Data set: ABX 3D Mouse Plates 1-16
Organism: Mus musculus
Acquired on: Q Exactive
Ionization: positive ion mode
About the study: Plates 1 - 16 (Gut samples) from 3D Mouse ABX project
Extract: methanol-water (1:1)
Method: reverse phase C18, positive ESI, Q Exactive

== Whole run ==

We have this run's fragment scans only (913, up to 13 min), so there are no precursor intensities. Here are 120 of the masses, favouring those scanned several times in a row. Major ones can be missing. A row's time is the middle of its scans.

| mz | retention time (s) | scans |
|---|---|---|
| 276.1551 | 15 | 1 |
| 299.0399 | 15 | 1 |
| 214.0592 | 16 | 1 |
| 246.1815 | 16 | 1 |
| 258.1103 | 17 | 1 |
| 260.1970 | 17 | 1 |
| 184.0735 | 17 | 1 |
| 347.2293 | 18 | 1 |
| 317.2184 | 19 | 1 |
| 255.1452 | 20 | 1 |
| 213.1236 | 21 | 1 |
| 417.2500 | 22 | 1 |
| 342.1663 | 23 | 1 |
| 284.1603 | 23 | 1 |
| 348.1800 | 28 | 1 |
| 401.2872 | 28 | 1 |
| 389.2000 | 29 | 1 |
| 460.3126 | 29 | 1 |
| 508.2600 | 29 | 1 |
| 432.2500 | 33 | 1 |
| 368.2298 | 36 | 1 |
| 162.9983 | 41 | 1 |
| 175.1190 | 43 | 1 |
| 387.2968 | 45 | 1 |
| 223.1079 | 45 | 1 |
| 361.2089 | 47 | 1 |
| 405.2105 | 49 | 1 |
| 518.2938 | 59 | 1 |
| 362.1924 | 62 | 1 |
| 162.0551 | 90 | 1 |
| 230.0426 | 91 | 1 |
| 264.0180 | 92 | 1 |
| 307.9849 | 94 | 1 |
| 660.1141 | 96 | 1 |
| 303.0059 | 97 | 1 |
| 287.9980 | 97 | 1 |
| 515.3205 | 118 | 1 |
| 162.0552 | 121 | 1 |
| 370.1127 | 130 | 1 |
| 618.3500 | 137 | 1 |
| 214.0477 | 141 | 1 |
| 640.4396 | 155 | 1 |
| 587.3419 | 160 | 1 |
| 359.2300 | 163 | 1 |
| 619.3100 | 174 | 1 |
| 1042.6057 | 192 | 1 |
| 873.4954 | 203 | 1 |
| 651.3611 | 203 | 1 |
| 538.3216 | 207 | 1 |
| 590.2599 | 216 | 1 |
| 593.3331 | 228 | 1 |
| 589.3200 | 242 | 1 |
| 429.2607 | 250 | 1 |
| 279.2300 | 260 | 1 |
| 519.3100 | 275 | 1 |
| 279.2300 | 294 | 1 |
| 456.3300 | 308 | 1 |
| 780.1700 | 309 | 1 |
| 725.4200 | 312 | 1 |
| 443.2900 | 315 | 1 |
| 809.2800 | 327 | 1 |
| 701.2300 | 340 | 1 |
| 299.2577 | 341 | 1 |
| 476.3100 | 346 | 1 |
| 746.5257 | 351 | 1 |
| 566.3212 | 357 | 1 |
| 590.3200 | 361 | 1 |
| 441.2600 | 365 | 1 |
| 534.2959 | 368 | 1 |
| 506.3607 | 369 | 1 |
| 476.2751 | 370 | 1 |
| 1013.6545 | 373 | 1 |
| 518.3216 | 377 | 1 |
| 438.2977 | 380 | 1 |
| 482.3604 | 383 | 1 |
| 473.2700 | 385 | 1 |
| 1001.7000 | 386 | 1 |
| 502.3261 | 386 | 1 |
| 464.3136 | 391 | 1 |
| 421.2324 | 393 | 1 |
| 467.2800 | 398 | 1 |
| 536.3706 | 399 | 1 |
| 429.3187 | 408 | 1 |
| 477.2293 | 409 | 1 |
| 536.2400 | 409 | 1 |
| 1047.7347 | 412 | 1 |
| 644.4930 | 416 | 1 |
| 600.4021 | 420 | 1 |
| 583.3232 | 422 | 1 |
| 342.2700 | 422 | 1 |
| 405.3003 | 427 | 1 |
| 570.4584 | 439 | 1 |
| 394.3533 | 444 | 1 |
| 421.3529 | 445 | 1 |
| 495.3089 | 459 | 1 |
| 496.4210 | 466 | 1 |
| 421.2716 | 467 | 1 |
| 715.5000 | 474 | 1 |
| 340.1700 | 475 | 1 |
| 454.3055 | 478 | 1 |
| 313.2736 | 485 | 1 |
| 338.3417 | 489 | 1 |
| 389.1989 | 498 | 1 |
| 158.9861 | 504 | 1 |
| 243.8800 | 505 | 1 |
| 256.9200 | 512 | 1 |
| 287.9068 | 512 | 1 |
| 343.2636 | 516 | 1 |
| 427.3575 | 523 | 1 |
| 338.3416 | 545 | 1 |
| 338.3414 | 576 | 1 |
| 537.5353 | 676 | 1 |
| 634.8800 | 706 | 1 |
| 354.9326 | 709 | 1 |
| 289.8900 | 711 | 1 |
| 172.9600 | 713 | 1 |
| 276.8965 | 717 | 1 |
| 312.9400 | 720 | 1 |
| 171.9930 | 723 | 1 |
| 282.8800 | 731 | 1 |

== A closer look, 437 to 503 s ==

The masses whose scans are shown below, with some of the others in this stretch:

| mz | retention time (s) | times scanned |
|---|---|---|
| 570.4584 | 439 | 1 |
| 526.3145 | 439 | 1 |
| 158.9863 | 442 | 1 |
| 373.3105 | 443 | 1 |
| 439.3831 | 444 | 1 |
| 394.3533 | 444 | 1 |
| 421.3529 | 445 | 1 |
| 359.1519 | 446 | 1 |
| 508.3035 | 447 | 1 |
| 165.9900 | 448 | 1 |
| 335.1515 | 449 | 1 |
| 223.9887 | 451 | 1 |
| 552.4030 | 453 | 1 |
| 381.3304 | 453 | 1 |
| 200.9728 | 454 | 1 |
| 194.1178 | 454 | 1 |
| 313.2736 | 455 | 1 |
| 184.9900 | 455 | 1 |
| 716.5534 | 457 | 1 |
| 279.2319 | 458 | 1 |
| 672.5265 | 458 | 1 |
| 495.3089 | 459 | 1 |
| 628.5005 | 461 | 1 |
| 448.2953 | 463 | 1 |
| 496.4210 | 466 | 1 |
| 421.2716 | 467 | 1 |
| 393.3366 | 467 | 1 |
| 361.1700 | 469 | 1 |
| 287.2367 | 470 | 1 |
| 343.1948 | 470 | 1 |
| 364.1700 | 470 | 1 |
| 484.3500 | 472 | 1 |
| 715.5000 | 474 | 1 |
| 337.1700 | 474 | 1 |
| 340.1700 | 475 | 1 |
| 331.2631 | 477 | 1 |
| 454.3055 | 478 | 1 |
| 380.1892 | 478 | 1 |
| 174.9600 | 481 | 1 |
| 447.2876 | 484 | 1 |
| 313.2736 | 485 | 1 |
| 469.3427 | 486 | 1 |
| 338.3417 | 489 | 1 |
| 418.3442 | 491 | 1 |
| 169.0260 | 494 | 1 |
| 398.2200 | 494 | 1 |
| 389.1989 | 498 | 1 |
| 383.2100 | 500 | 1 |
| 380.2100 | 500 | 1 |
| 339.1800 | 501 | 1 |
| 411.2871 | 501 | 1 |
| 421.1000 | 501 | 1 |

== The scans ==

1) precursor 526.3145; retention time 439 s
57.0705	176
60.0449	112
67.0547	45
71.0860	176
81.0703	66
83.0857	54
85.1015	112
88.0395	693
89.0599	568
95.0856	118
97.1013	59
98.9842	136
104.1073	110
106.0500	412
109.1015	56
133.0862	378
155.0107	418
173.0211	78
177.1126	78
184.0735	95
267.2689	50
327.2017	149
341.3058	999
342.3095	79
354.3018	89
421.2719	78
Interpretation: Tentatively the lipid LPS 18:0 (C24H48NO9P, [M+H]+).
Assigned peaks: 421.2719 C21H42O6P+; 354.3018 C21H40NO3+; 341.3058 C21H41O3+; 267.2689 C18H35O+; 184.0735 C5H15NO4P+; 177.1126 C8H17O4+; 173.0211 C3H10O6P+; 155.0107 C3H8O5P+; 133.0862 C6H13O3+; 109.1015 C8H13+; 106.0500 C3H8NO3+; 104.1073 C5H14NO+; 98.9842 H4O4P+; 97.1013 C7H13+; 95.0856 C7H11+; 89.0599 C4H9O2+; 88.0395 C3H6NO2+; 85.1015 C6H13+; 83.0857 C6H11+; 81.0703 C6H9+; 71.0860 C5H11+; 67.0547 C5H7+; 60.0449 C2H6NO+; 57.0705 C4H9+

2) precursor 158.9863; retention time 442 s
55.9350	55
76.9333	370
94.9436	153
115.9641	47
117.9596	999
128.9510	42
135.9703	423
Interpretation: Reads as inorganic or metal-containing ion.

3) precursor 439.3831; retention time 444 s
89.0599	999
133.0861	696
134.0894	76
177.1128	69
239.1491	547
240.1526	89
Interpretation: [M+NH4]+ of C23H48O6; a weak lead is CCCCCCCC(CCCCC)OCCOCCOCCOCCOCCO or something close to it. Likely class: Organooxygen compounds. What was isolated is the M+1 isotope of that ion.

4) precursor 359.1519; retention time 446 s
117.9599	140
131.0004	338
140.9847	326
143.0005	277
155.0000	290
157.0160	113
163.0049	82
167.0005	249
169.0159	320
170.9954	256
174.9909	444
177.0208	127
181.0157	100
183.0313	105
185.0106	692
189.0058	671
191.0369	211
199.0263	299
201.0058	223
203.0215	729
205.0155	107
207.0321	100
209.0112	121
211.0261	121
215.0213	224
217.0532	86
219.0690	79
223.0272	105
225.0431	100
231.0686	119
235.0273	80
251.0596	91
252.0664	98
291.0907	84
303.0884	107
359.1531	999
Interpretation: Reads as metal adduct ion.

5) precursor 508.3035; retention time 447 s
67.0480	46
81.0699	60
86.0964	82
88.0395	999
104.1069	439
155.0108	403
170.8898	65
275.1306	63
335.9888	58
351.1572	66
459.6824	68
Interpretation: Best ion formula, uncertain: C24H47NO8P+. Likely class: Glycerophospholipids.
Assigned peaks: 351.1572 C15H28O7P+; 155.0108 C3H8O5P+; 104.1069 C5H14NO+; 88.0395 C3H6NO2+; 86.0964 C5H12N+; 81.0699 C6H9+

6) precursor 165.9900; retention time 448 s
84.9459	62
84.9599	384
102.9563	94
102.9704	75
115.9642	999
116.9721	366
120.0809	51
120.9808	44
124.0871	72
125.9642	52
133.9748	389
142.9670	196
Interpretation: Reads as inorganic or metal-containing ion.

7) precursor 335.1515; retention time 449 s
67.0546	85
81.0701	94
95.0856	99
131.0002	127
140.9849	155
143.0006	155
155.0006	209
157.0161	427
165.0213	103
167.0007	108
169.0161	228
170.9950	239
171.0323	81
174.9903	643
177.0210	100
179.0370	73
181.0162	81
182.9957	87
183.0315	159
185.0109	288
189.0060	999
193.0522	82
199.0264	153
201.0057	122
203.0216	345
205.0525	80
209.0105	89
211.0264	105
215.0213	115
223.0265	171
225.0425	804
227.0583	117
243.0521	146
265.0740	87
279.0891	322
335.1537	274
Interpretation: Probably not a sample metabolite as such: nickel adduct ion, NiC16H27N3O+.

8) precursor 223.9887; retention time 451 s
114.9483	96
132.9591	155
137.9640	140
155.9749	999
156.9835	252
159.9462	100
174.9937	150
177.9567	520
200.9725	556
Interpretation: Reads as inorganic or metal-containing ion.

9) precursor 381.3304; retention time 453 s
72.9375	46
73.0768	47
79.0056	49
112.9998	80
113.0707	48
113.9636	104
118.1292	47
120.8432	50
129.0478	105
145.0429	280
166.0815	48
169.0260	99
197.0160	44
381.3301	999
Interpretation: Low-mass fragments fit 113.0707 C5H9N2O+, 73.0768 C3H9N2+.

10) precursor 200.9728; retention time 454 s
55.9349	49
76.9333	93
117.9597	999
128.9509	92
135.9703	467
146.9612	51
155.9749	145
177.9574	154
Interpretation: Reads as inorganic or metal-containing ion.

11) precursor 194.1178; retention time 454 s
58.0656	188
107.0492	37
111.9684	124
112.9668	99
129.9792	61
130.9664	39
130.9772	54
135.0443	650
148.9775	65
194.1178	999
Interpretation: C11H16NO2+; most likely C11H16NO2 as [M]+. No structure assigned.
Assigned peaks: 194.1178 C11H16NO2+ (precursor); 135.0443 C8H7O2+; 107.0492 C7H7O+; 58.0656 C3H8N+
Ranked candidates for C11H16NO2 [M]+: (4-carboxyphenyl)methyl-trimethylazanium, C[N+](C)(C)Cc1ccc(C(=O)O)cc1: 0.51; something else: 0.49

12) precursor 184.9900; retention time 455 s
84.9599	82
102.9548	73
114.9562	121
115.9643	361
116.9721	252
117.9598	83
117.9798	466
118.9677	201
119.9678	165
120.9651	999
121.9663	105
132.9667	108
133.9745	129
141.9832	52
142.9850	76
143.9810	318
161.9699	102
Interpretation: Reads as inorganic or metal-containing ion.

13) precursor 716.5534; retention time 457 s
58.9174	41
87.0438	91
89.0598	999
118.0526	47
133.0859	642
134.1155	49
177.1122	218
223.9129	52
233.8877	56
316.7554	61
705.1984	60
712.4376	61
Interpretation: C36H78NO12+; most likely C36H74O12 as [M+NH4]+. No structure assigned. Likely class: Organooxygen compounds.
Assigned peaks: 177.1122 C8H17O4+; 133.0859 C6H13O3+; 89.0598 C4H9O2+; 87.0438 C4H7O2+
Ranked candidates for C36H74O12 [M+NH4]+: CCCCCCCCCCCCCCOCCOCCOCCOCCOCCOCCOCCOCCOCCOCCOCCO: 0.46; something else: 0.54

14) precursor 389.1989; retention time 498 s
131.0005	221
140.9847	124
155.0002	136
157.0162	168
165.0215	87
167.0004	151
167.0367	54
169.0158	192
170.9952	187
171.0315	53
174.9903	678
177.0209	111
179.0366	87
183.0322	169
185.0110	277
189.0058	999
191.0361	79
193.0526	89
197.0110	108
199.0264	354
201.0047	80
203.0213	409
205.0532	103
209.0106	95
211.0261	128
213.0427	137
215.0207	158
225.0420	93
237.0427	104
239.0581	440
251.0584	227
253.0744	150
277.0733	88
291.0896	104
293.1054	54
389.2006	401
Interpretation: Reads as metal adduct ion.

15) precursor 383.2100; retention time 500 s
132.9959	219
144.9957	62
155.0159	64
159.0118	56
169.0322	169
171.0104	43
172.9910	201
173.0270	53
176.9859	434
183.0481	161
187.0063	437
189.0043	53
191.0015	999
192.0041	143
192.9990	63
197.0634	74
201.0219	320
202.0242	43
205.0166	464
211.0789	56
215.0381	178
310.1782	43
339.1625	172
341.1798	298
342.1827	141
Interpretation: Tentative formulas, best first: C17H35O7S+ 0.25.

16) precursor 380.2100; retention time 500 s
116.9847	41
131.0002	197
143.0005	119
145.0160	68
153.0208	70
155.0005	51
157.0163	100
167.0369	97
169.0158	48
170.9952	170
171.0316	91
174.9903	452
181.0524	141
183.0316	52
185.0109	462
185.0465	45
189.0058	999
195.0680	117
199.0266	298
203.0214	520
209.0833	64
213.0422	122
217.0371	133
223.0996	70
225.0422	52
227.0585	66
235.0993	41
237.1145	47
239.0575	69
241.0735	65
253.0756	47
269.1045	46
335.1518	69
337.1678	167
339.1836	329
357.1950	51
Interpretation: Reads as metal adduct ion.

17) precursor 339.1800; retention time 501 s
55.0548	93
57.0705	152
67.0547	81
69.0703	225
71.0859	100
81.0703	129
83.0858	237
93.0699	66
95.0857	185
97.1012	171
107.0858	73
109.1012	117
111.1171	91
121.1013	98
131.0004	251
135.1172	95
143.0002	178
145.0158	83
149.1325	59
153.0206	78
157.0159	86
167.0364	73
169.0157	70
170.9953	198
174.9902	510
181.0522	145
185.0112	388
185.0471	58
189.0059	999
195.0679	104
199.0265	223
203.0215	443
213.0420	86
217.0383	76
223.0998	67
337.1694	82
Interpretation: Best ion formula, uncertain: C18H27O6+. This spectrum alone may not be enough to confirm it. Much of the strong signal is not assigned to this ion.

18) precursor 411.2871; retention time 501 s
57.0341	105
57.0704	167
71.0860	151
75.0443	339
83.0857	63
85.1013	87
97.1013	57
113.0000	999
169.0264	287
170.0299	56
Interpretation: [M+H]+ of C20H43O6P; a weak lead is mlpa(O-16:0), CCCCCCCCCCCCCCCCOCC(O)COP(=O)(O)OC or something close to it. Likely class: Glycerophospholipids.
Assigned peaks: 169.0264 C4H10O5P+; 113.0000 CH6O4P+; 97.1013 C7H13+; 85.1013 C6H13+; 83.0857 C6H11+; 75.0443 C3H7O2+; 71.0860 C5H11+; 57.0704 C4H9+; 57.0341 C3H5O+

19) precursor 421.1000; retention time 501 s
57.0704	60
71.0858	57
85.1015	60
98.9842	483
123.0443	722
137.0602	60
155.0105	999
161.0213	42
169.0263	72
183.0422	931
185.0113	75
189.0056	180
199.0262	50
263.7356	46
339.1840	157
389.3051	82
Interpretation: Low-mass fragments fit 137.0602 C8H9O2+, 123.0443 C7H7O2+, 85.1015 C6H13+, 71.0858 C5H11+, 57.0704 C4H9+. Tentative formulas, best first: C20H18N2NaO7+ 0.26.

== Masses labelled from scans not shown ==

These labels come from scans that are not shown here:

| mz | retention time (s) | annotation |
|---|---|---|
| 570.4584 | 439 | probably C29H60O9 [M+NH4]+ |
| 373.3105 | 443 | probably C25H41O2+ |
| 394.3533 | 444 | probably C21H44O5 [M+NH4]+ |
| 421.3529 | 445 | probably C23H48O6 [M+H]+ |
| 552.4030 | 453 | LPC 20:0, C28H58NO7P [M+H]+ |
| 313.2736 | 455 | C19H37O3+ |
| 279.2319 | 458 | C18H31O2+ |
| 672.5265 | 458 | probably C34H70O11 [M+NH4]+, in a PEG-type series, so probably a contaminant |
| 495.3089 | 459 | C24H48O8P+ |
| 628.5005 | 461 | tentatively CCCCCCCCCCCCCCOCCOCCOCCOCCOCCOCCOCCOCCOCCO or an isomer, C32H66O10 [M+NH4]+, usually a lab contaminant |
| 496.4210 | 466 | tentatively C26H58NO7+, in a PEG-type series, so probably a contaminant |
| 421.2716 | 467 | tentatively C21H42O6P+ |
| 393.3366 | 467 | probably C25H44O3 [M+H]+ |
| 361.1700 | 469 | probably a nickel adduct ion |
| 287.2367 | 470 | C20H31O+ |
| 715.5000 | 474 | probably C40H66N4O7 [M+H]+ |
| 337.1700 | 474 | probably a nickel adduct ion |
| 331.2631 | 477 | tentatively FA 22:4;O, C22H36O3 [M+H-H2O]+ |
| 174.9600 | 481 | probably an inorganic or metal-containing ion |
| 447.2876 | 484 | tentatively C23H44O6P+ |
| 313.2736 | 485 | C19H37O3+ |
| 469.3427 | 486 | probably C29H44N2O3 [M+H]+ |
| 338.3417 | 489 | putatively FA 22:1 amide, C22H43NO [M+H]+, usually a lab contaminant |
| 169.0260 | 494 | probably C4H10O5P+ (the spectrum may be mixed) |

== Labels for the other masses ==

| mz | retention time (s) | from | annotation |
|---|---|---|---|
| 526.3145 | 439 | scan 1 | tentatively LPS 18:0, C24H48NO9P [M+H]+ |
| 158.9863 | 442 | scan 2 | probably an inorganic or metal-containing ion |
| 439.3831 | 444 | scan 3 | perhaps an isotope peak of C23H52NO6+ |
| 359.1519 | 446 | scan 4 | probably a metal adduct ion |
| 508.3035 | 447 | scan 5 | tentatively C24H47NO8P+ |
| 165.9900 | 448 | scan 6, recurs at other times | probably an inorganic or metal-containing ion (perhaps background, or a peak's tail) |
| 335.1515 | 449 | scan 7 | probably a nickel adduct ion |
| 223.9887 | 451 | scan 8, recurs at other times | probably an inorganic or metal-containing ion (perhaps background, or a peak's tail) |
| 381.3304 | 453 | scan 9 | unknown |
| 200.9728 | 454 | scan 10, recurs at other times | probably an inorganic or metal-containing ion (perhaps background, or a peak's tail) |
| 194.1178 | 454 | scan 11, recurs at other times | probably C11H16NO2 [M]+ (perhaps background, or a peak's tail) |
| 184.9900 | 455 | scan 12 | probably an inorganic or metal-containing ion |
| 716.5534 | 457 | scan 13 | probably C36H74O12 [M+NH4]+, in a PEG-type series, so probably a contaminant |
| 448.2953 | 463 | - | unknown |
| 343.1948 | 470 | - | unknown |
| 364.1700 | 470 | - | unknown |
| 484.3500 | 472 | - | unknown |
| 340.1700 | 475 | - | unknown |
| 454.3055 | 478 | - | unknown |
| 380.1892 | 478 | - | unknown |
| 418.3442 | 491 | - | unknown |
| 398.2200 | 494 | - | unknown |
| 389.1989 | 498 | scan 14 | probably a metal adduct ion |
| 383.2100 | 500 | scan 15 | unknown |
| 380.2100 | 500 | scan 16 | probably a metal adduct ion |
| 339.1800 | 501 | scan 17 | tentatively C18H27O6+ (the spectrum may be mixed) |
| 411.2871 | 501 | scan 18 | tentatively mlpa(O-16:0) or an isomer, C20H43O6P [M+H]+ |
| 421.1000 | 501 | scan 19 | unknown |